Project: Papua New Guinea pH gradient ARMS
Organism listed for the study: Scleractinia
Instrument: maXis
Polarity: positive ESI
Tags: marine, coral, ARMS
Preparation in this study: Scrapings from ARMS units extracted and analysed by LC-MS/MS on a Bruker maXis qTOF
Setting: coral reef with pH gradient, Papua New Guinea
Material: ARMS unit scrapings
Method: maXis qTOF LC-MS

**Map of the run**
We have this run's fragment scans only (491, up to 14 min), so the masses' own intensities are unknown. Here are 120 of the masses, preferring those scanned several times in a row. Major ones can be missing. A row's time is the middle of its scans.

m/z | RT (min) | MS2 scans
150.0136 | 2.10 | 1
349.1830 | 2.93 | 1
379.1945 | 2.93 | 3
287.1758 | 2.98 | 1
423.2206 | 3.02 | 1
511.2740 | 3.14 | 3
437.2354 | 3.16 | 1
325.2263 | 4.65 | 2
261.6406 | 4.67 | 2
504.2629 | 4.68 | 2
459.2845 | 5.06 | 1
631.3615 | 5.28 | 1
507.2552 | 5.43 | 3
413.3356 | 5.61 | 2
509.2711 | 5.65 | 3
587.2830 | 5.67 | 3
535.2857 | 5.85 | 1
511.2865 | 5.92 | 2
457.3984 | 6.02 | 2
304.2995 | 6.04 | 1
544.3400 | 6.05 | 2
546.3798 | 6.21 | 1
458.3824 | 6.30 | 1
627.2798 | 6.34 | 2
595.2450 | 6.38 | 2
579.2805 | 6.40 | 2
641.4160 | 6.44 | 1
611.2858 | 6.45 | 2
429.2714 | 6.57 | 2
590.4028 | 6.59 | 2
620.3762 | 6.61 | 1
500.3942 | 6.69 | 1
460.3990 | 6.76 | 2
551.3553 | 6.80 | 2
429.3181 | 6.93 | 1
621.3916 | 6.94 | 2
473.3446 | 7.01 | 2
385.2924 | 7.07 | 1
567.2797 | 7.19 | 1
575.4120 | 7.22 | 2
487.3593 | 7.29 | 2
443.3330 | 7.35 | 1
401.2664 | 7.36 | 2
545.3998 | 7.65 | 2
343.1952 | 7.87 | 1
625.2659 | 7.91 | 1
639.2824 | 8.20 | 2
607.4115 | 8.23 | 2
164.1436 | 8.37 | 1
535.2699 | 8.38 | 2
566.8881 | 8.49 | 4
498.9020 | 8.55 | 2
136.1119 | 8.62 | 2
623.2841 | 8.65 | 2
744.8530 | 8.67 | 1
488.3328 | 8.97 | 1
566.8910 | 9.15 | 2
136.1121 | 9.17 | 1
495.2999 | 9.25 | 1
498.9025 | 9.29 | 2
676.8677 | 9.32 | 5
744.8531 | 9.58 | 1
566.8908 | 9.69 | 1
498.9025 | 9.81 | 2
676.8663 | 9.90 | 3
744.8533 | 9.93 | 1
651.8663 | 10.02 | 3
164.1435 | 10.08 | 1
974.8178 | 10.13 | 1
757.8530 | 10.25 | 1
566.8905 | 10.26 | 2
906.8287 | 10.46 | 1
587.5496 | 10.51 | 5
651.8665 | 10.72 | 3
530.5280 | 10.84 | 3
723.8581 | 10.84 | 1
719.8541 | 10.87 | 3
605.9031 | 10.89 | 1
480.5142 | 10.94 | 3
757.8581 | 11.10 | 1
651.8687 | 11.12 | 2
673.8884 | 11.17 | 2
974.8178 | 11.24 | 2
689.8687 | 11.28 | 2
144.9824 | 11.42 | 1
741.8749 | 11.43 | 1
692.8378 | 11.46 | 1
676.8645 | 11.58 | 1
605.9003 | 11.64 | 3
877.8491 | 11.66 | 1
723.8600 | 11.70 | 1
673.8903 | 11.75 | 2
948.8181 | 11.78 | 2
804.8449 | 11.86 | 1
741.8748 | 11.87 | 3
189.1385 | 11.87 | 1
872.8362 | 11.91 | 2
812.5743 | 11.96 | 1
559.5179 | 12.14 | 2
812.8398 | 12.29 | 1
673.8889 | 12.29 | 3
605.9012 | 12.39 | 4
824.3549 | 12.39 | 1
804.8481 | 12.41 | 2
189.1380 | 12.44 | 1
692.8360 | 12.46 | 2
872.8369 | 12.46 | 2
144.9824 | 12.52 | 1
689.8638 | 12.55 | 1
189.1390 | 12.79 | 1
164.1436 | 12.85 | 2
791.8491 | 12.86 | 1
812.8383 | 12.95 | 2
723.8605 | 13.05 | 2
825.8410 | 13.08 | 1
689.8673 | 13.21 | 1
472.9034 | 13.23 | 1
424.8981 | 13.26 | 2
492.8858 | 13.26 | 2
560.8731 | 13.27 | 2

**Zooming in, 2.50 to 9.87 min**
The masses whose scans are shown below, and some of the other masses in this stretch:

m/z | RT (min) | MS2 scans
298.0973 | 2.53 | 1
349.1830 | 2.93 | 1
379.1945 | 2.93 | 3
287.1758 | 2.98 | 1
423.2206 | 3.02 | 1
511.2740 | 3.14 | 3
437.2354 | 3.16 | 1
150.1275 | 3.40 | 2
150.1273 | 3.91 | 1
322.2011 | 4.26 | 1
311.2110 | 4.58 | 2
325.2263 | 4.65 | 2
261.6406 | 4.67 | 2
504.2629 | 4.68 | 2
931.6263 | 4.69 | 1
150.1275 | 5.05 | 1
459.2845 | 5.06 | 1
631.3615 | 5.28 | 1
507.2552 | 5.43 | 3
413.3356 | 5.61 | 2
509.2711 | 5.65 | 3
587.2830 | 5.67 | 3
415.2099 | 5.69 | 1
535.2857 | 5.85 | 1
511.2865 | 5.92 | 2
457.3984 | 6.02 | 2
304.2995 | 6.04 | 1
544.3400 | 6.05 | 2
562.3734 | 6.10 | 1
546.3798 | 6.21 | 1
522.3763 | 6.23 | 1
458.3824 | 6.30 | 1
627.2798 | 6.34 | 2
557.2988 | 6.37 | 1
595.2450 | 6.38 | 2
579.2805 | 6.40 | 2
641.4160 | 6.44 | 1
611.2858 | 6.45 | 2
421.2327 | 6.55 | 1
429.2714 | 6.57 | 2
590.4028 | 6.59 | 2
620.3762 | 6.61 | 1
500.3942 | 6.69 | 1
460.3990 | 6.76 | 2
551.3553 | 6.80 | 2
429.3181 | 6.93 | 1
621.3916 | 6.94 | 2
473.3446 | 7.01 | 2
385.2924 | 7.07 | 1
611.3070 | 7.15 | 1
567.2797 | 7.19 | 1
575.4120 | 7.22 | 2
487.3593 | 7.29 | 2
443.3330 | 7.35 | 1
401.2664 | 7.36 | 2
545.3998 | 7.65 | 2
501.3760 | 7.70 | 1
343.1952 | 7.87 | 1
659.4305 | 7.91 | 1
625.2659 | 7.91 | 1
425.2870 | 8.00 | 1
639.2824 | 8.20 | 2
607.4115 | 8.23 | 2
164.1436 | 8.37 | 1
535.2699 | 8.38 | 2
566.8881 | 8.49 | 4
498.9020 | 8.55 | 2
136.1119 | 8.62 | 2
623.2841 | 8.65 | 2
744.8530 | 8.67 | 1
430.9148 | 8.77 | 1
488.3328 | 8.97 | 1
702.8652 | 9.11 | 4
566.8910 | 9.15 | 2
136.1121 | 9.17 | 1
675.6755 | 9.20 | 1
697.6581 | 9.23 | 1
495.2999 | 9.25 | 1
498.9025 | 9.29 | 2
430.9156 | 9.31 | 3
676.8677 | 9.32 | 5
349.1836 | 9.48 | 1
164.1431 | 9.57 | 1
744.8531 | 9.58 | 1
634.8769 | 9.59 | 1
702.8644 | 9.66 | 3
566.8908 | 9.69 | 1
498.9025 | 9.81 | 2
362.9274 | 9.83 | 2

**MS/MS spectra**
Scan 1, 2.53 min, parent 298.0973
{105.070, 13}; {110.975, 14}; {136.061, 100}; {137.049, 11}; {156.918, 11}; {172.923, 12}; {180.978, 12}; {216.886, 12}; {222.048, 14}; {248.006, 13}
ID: Ion C11H16N5O3S+, likely [M+H]+ of C11H15N5O3S; structure open. A better scan would help confirm this. Estimated probability 0.73.
Chance of each structure for C11H15N5O3S [M+H]+:
- 9% CSC1C(O)C(CO)OC1n1cnc2c(N)ncnc21
- 5% 5'-methylthioadenosine, CSCC1OC(n2cnc3c(N)ncnc32)C(O)C1O
- 3% CSC1C(CO)OC(n2cnc3c(N)ncnc32)C1O
- 83% something else
Peak formulas, by exact mass:
- m/z 105.070 C8H9+
- m/z 136.061 C5H6N5+

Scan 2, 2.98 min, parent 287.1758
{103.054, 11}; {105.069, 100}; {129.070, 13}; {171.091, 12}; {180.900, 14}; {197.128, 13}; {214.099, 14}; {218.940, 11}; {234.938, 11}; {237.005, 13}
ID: Best ion formula, uncertain: C17H23N2O2+. Estimated probability 0.57.
Peak formulas, by exact mass:
- m/z 103.054 C8H7+
- m/z 105.069 C8H9+
- m/z 129.070 C10H9+
- m/z 171.091 C11H11N2+
- m/z 197.128 C10H17N2O2+ (C7H6 lost)

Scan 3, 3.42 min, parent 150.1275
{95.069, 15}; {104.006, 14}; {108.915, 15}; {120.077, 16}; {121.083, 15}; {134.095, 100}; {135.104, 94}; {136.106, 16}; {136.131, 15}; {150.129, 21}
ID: Best ion formula, uncertain: C10H16N+. A better scan would help confirm this.

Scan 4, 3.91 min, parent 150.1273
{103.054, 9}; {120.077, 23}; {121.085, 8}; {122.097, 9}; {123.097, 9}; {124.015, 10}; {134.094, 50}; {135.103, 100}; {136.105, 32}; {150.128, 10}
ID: Best ion formula, uncertain: C10H16N+. A better scan would help confirm this. Some main peaks are unassigned, so the spectrum may be mixed.

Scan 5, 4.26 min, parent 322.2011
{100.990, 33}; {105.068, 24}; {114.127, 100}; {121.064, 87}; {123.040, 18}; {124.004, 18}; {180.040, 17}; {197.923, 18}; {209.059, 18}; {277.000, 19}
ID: Best ion formula, uncertain: C18H28NO4+. Some main peaks are unassigned, so the spectrum may be mixed.

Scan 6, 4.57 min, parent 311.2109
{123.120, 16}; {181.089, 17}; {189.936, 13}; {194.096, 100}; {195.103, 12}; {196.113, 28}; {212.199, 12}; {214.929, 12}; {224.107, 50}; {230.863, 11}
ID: Best ion formula, uncertain: C20H27N2O+. Estimated probability 0.54.
Peak formulas, by exact mass:
- m/z 194.096 C14H12N+
- m/z 196.113 C14H14N+
- m/z 224.107 C15H14NO+ (C5H13N lost)

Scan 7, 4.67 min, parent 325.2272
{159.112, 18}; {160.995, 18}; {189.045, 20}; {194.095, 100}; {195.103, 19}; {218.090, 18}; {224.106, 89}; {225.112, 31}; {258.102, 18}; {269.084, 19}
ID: Best ion formula, uncertain: C21H29N2O+. A better scan would help confirm this. Some main peaks are unassigned, so the spectrum may be mixed.

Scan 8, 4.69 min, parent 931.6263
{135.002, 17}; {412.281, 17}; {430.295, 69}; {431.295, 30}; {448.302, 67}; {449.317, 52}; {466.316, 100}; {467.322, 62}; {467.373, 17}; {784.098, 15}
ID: Best ion formula, uncertain: C52H87N2O12+. Estimated probability 0.86.
Peak formulas, by exact mass:
- m/z 135.002 C2H3N2O5+
- m/z 412.281 C26H38NO3+
- m/z 430.295 C26H40NO4+
- m/z 466.316 C26H44NO6+

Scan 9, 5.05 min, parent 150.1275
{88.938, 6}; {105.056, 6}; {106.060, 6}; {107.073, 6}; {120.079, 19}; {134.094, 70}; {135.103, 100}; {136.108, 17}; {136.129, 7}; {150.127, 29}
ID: Best ion formula, uncertain: C10H16N+. A better scan would help confirm this. Estimated probability 0.68.
Peak formulas, by exact mass:
- m/z 120.079 C8H10N+ (C2H6 lost)
- m/z 150.127 C10H16N+ (precursor)

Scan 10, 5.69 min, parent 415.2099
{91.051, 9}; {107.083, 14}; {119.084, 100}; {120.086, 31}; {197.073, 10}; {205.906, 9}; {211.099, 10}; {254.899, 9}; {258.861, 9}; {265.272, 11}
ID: Best ion formula, uncertain: C22H32NaO6+. A better scan would help confirm this. Estimated probability 0.85.
Chance of each structure for C22H32O6 [M+Na]+:
- 32% CC(=O)OC1(C)C(OC(=O)C2(C)OC2C)CCC2(C)CC(=O)C(=C(C)C)CC21
- 68% something else

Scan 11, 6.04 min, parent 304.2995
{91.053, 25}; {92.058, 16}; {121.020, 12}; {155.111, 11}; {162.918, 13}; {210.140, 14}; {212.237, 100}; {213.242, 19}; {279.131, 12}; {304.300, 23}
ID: [M]+ of C21H38N; probably Benzododecinium, CCCCCCCCCCCC[N+](C)(C)Cc1ccccc1 or a near isomer. Estimated probability 0.87. Class: Benzene and substituted derivatives.
Peak formulas, by exact mass:
- m/z 91.053 C7H7+
- m/z 212.237 C14H30N+ (C7H8 lost)
- m/z 304.300 C21H38N+ (precursor)

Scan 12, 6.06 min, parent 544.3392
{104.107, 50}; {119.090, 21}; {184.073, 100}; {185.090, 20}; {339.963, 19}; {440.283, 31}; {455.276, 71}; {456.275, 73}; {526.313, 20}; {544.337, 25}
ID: Best ion formula, uncertain: C28H51NO7P+. Estimated probability 0.54.
Peak formulas, by exact mass:
- m/z 104.107 C5H14NO+
- m/z 184.073 C5H15NO4P+
- m/z 440.283 C27H38NO4+
- m/z 544.337 C28H51NO7P+ (precursor)

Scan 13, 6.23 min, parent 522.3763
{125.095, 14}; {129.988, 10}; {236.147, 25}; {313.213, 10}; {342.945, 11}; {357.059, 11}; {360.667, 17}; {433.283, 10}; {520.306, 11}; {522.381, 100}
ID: Best ion formula, uncertain: C30H52NO6+. A better scan would help confirm this.

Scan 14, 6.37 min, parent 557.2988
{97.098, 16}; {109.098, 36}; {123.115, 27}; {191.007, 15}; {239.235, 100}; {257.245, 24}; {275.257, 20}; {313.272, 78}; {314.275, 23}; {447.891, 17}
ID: A weak lead: SQMG 16:0, C25H48O11S, [M+H]+.

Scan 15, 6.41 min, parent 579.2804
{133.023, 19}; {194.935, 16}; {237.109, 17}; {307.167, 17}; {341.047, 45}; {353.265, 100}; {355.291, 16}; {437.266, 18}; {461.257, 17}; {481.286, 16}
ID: Appears at about the same time as scan 14, and together they fit one molecule, C25H48O11S, as [M+H]+ there and [M+Na]+ here. Probably SQMG 16:0, C25H48O11S, as [M+Na]+. Estimated probability 0.80.
Peak formulas, by exact mass:
- m/z 341.047 C9H18NaO10S+
- m/z 437.266 C23H42NaO4S+
- m/z 481.286 C23H45O8S+ (C2H3NaO3 lost)

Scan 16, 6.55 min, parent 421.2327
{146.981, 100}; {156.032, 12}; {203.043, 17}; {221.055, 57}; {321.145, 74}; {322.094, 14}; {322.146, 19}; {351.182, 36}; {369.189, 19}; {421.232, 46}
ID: [M+Na]+ of C18H39O7P; best candidate, uncertain: Tri(butoxyethyl)phosphate, CCCCOCCOP(=O)(OCCOCCCC)OCCOCCCC. Estimated probability 0.62. Class: Organic phosphoric acids and derivatives.
Chance of each structure for C18H39O7P [M+Na]+:
- 66% Tri(butoxyethyl)phosphate, CCCCOCCOP(=O)(OCCOCCCC)OCCOCCCC
- 34% something else
Peak formulas, by exact mass:
- m/z 146.981 C2H5NaO4P+
- m/z 203.043 C6H13NaO4P+
- m/z 321.145 C12H27NaO6P+
- m/z 421.232 C18H39NaO7P+ (precursor)

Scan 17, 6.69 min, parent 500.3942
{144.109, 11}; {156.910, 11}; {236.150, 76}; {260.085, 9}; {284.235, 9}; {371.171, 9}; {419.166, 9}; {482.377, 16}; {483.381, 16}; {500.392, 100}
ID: Best ion formula, uncertain: C28H54NO6+. Estimated probability 0.74.
Peak formulas, by exact mass:
- m/z 236.150 C10H22NO5+
- m/z 482.377 C28H52NO5+ (H2O lost)
- m/z 500.392 C28H54NO6+ (precursor)

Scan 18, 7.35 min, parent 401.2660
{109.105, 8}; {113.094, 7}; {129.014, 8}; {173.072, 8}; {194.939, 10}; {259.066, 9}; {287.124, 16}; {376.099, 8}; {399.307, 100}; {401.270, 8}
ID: Best ion formula, uncertain: C23H38NaO4+. This ion alone may not settle the call. Some main peaks are unassigned, so the spectrum may be mixed.

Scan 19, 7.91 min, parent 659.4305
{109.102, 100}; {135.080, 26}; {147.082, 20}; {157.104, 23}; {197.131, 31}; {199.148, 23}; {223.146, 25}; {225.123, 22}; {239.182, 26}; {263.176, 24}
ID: [M+H]+ of C42H58O6; best candidate, uncertain: Fucoxanthin, CC(=O)OC1CC(C)(C)C(=C=CC(C)=CC=CC(C)=CC=CC=C(C)C=CC=C(C)C(=O)CC23OC2(C)CC(O)CC3(C)C)C(C)(O)C1. Estimated probability 0.57. Class: Prenol lipids.
Chance of each structure for C42H58O6 [M+H]+:
- 57% Fucoxanthin, CC(=O)OC1CC(C)(C)C(=C=CC(C)=CC=CC(C)=CC=CC=C(C)C=CC=C(C)C(=O)CC23OC2(C)CC(O)CC3(C)C)C(C)(O)C1
- 7% COC(=O)C1CC(C)(C)C(=C=CC(C)=CC=CC(C)=CC=CC=C(C)C=CC=C(C)C(=O)CC23OC2(C)CC(O)CC3(C)C)C(C)(O)C1
- 36% something else
Peak formulas, by exact mass:
- m/z 109.102 C8H13+
- m/z 135.080 C9H11O+
- m/z 147.082 C10H11O+
- m/z 197.131 C15H17+
- m/z 199.148 C15H19+
- m/z 223.146 C17H19+
- m/z 263.176 C20H23+

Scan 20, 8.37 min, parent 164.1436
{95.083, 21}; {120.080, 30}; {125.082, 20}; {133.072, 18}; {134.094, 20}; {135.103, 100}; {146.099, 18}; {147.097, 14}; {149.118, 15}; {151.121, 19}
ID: Best ion formula, uncertain: C11H18N+. Some main peaks are unassigned, so the spectrum may be mixed.

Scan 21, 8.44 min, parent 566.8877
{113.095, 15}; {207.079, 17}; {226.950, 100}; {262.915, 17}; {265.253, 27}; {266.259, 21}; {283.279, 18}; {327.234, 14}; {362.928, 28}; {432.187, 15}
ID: Likely salt cluster ion. A better scan would help confirm this. Estimated probability 0.83.

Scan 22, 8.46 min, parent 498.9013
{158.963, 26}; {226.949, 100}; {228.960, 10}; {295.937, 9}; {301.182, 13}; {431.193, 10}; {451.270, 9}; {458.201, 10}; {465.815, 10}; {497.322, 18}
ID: Likely salt cluster ion. A better scan would help confirm this. Estimated probability 0.76.

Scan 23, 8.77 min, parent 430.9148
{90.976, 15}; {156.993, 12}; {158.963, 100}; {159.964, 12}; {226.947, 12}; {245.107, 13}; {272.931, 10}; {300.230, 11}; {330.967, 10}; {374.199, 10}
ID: Likely salt cluster ion. Estimated probability 0.80.

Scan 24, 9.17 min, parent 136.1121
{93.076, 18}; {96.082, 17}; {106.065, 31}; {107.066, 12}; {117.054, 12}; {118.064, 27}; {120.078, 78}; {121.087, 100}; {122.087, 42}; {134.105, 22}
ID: Best ion formula, uncertain: C9H14N+. A better scan would help confirm this. Some main peaks are unassigned, so the spectrum may be mixed.

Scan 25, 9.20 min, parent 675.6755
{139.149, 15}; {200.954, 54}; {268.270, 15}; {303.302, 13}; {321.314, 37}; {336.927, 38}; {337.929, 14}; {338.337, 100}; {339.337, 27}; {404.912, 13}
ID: Best ion formula, uncertain: C44H87N2O2+. This ion alone may not settle the call.

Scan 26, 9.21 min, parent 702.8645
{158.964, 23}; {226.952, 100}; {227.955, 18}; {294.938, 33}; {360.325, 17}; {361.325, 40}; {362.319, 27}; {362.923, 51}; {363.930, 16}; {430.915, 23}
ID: Likely salt cluster ion. A better scan would help confirm this. Estimated probability 0.75.

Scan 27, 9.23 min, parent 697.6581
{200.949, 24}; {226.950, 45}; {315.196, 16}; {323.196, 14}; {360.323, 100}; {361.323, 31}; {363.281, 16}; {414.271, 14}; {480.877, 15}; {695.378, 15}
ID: Best ion formula, uncertain: C44H86N2NaO2+. This ion alone may not settle the call. Some main peaks are unassigned, so the spectrum may be mixed.

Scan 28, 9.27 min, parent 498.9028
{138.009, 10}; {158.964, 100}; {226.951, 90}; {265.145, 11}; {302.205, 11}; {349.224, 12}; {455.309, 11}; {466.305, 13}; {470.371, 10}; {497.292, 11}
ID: Likely salt cluster ion. Estimated probability 0.80.

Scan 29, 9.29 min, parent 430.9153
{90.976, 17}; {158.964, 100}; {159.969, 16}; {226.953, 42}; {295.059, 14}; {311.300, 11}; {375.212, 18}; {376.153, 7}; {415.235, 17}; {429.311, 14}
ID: Likely salt cluster ion. Estimated probability 0.80.

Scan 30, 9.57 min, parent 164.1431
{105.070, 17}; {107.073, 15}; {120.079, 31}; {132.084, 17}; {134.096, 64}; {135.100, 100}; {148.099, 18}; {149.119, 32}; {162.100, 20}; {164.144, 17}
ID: Best ion formula, uncertain: C11H18N+. A better scan would help confirm this. Some main peaks are unassigned, so the spectrum may be mixed.

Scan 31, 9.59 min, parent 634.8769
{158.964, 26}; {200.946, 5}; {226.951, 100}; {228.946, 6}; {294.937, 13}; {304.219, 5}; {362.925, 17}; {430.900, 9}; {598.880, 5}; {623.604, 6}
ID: Likely salt cluster ion. A better scan would help confirm this. Estimated probability 0.78.

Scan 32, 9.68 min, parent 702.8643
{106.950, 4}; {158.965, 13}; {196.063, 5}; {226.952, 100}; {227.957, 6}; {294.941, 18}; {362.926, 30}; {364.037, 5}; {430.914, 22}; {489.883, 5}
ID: Likely salt cluster ion. A better scan would help confirm this. Estimated probability 0.68.

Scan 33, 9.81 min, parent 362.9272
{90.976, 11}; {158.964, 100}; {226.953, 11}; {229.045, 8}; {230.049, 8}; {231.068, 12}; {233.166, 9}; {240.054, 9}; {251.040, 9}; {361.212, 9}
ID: Likely salt cluster ion. Estimated probability 0.80.

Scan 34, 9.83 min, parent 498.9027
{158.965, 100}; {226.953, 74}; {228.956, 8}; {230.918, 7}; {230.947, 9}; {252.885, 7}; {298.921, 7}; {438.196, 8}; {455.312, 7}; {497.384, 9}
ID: Likely salt cluster ion. Estimated probability 0.80.

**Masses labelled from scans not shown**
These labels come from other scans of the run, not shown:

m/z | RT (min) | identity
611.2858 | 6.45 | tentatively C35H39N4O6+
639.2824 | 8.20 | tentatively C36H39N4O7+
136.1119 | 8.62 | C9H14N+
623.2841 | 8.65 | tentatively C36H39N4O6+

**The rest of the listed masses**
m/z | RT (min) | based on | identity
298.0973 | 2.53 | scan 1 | probably C11H15N5O3S [M+H]+
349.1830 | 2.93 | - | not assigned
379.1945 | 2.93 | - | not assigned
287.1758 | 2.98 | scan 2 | tentatively C17H23N2O2+
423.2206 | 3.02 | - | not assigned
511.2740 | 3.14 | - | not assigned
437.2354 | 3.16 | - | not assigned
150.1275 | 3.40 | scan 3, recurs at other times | tentatively C10H16N+ (perhaps background, or a peak's tail)
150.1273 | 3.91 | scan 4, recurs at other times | tentatively C10H16N+ (the spectrum may be mixed) (perhaps background, or a peak's tail)
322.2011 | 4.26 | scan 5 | tentatively C18H28NO4+ (the spectrum may be mixed)
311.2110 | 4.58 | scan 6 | tentatively C20H27N2O+
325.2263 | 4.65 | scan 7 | tentatively C21H29N2O+ (the spectrum may be mixed)
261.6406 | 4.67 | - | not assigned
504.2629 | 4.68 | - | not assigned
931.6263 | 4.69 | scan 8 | tentatively C52H87N2O12+
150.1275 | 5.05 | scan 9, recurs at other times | tentatively C10H16N+ (perhaps background, or a peak's tail)
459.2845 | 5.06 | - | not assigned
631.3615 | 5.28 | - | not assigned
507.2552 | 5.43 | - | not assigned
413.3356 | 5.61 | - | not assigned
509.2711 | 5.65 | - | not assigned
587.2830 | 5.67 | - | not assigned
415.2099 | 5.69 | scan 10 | tentatively C22H32NaO6+
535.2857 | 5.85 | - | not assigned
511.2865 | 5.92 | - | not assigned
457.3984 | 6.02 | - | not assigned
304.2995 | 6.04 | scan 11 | likely Benzododecinium or an isomer, C21H38N [M]+, usually a lab contaminant
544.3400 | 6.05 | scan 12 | tentatively C28H51NO7P+
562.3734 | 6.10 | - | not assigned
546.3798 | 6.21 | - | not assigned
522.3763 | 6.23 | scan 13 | tentatively C30H52NO6+
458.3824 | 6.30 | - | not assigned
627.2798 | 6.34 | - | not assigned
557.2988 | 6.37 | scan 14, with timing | probably [M+H]+ of the molecule that gives 579.2805 (likely SQMG 16:0)
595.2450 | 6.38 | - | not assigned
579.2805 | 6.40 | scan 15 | likely SQMG 16:0, C25H48O11S [M+Na]+
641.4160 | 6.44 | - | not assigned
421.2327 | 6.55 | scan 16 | tentatively Tri(butoxyethyl)phosphate, C18H39O7P [M+Na]+, usually a lab contaminant
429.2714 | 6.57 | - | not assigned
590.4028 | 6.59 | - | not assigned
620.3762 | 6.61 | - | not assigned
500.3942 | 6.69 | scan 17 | tentatively C28H54NO6+
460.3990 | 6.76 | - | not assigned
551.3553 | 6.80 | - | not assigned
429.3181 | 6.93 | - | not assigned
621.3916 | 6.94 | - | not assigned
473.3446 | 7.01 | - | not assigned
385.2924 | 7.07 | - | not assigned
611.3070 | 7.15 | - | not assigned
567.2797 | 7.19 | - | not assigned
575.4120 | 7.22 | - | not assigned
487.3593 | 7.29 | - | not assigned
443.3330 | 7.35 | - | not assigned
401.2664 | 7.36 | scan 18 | tentatively C23H38NaO4+ (the spectrum may be mixed)
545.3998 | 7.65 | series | probably a PEG-type polymer or detergent, one of a series with steps of C2H4O
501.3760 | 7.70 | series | probably a PEG-type polymer or detergent, one of a series with steps of C2H4O
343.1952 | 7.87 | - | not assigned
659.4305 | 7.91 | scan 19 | tentatively Fucoxanthin, C42H58O6 [M+H]+
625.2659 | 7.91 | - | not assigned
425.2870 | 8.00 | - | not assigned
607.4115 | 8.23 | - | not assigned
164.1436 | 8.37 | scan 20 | tentatively C11H18N+ (the spectrum may be mixed)
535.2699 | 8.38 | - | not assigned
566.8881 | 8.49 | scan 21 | probably a salt cluster ion
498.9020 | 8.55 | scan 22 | probably a salt cluster ion
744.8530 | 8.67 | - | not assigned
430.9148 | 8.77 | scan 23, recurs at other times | probably a salt cluster ion (perhaps background, or a peak's tail)
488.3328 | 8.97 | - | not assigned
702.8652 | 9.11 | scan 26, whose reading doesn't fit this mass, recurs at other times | not assigned (perhaps background, or a peak's tail)
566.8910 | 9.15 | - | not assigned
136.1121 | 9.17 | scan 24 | tentatively C9H14N+ (the spectrum may be mixed)
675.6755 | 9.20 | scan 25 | tentatively C44H87N2O2+
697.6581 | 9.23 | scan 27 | tentatively C44H86N2NaO2+ (the spectrum may be mixed)
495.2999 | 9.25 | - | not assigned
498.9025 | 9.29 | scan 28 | probably a salt cluster ion
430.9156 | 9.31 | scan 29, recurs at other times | probably a salt cluster ion (perhaps background, or a peak's tail)
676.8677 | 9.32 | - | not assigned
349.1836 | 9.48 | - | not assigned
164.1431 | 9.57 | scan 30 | tentatively C11H18N+ (the spectrum may be mixed)
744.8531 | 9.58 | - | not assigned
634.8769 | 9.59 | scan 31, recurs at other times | probably a salt cluster ion (perhaps background, or a peak's tail)
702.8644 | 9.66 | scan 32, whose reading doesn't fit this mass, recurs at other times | not assigned (perhaps background, or a peak's tail)
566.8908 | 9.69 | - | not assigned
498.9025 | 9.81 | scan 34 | probably a salt cluster ion
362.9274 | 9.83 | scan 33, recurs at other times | probably a salt cluster ion (perhaps background, or a peak's tail)

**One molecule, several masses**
- At 6.40 min, 2 masses probably come from one molecule, likely SQMG 16:0 (C25H48O11S): 579.2805 [M+Na]+ and 557.2988 [M+H]+.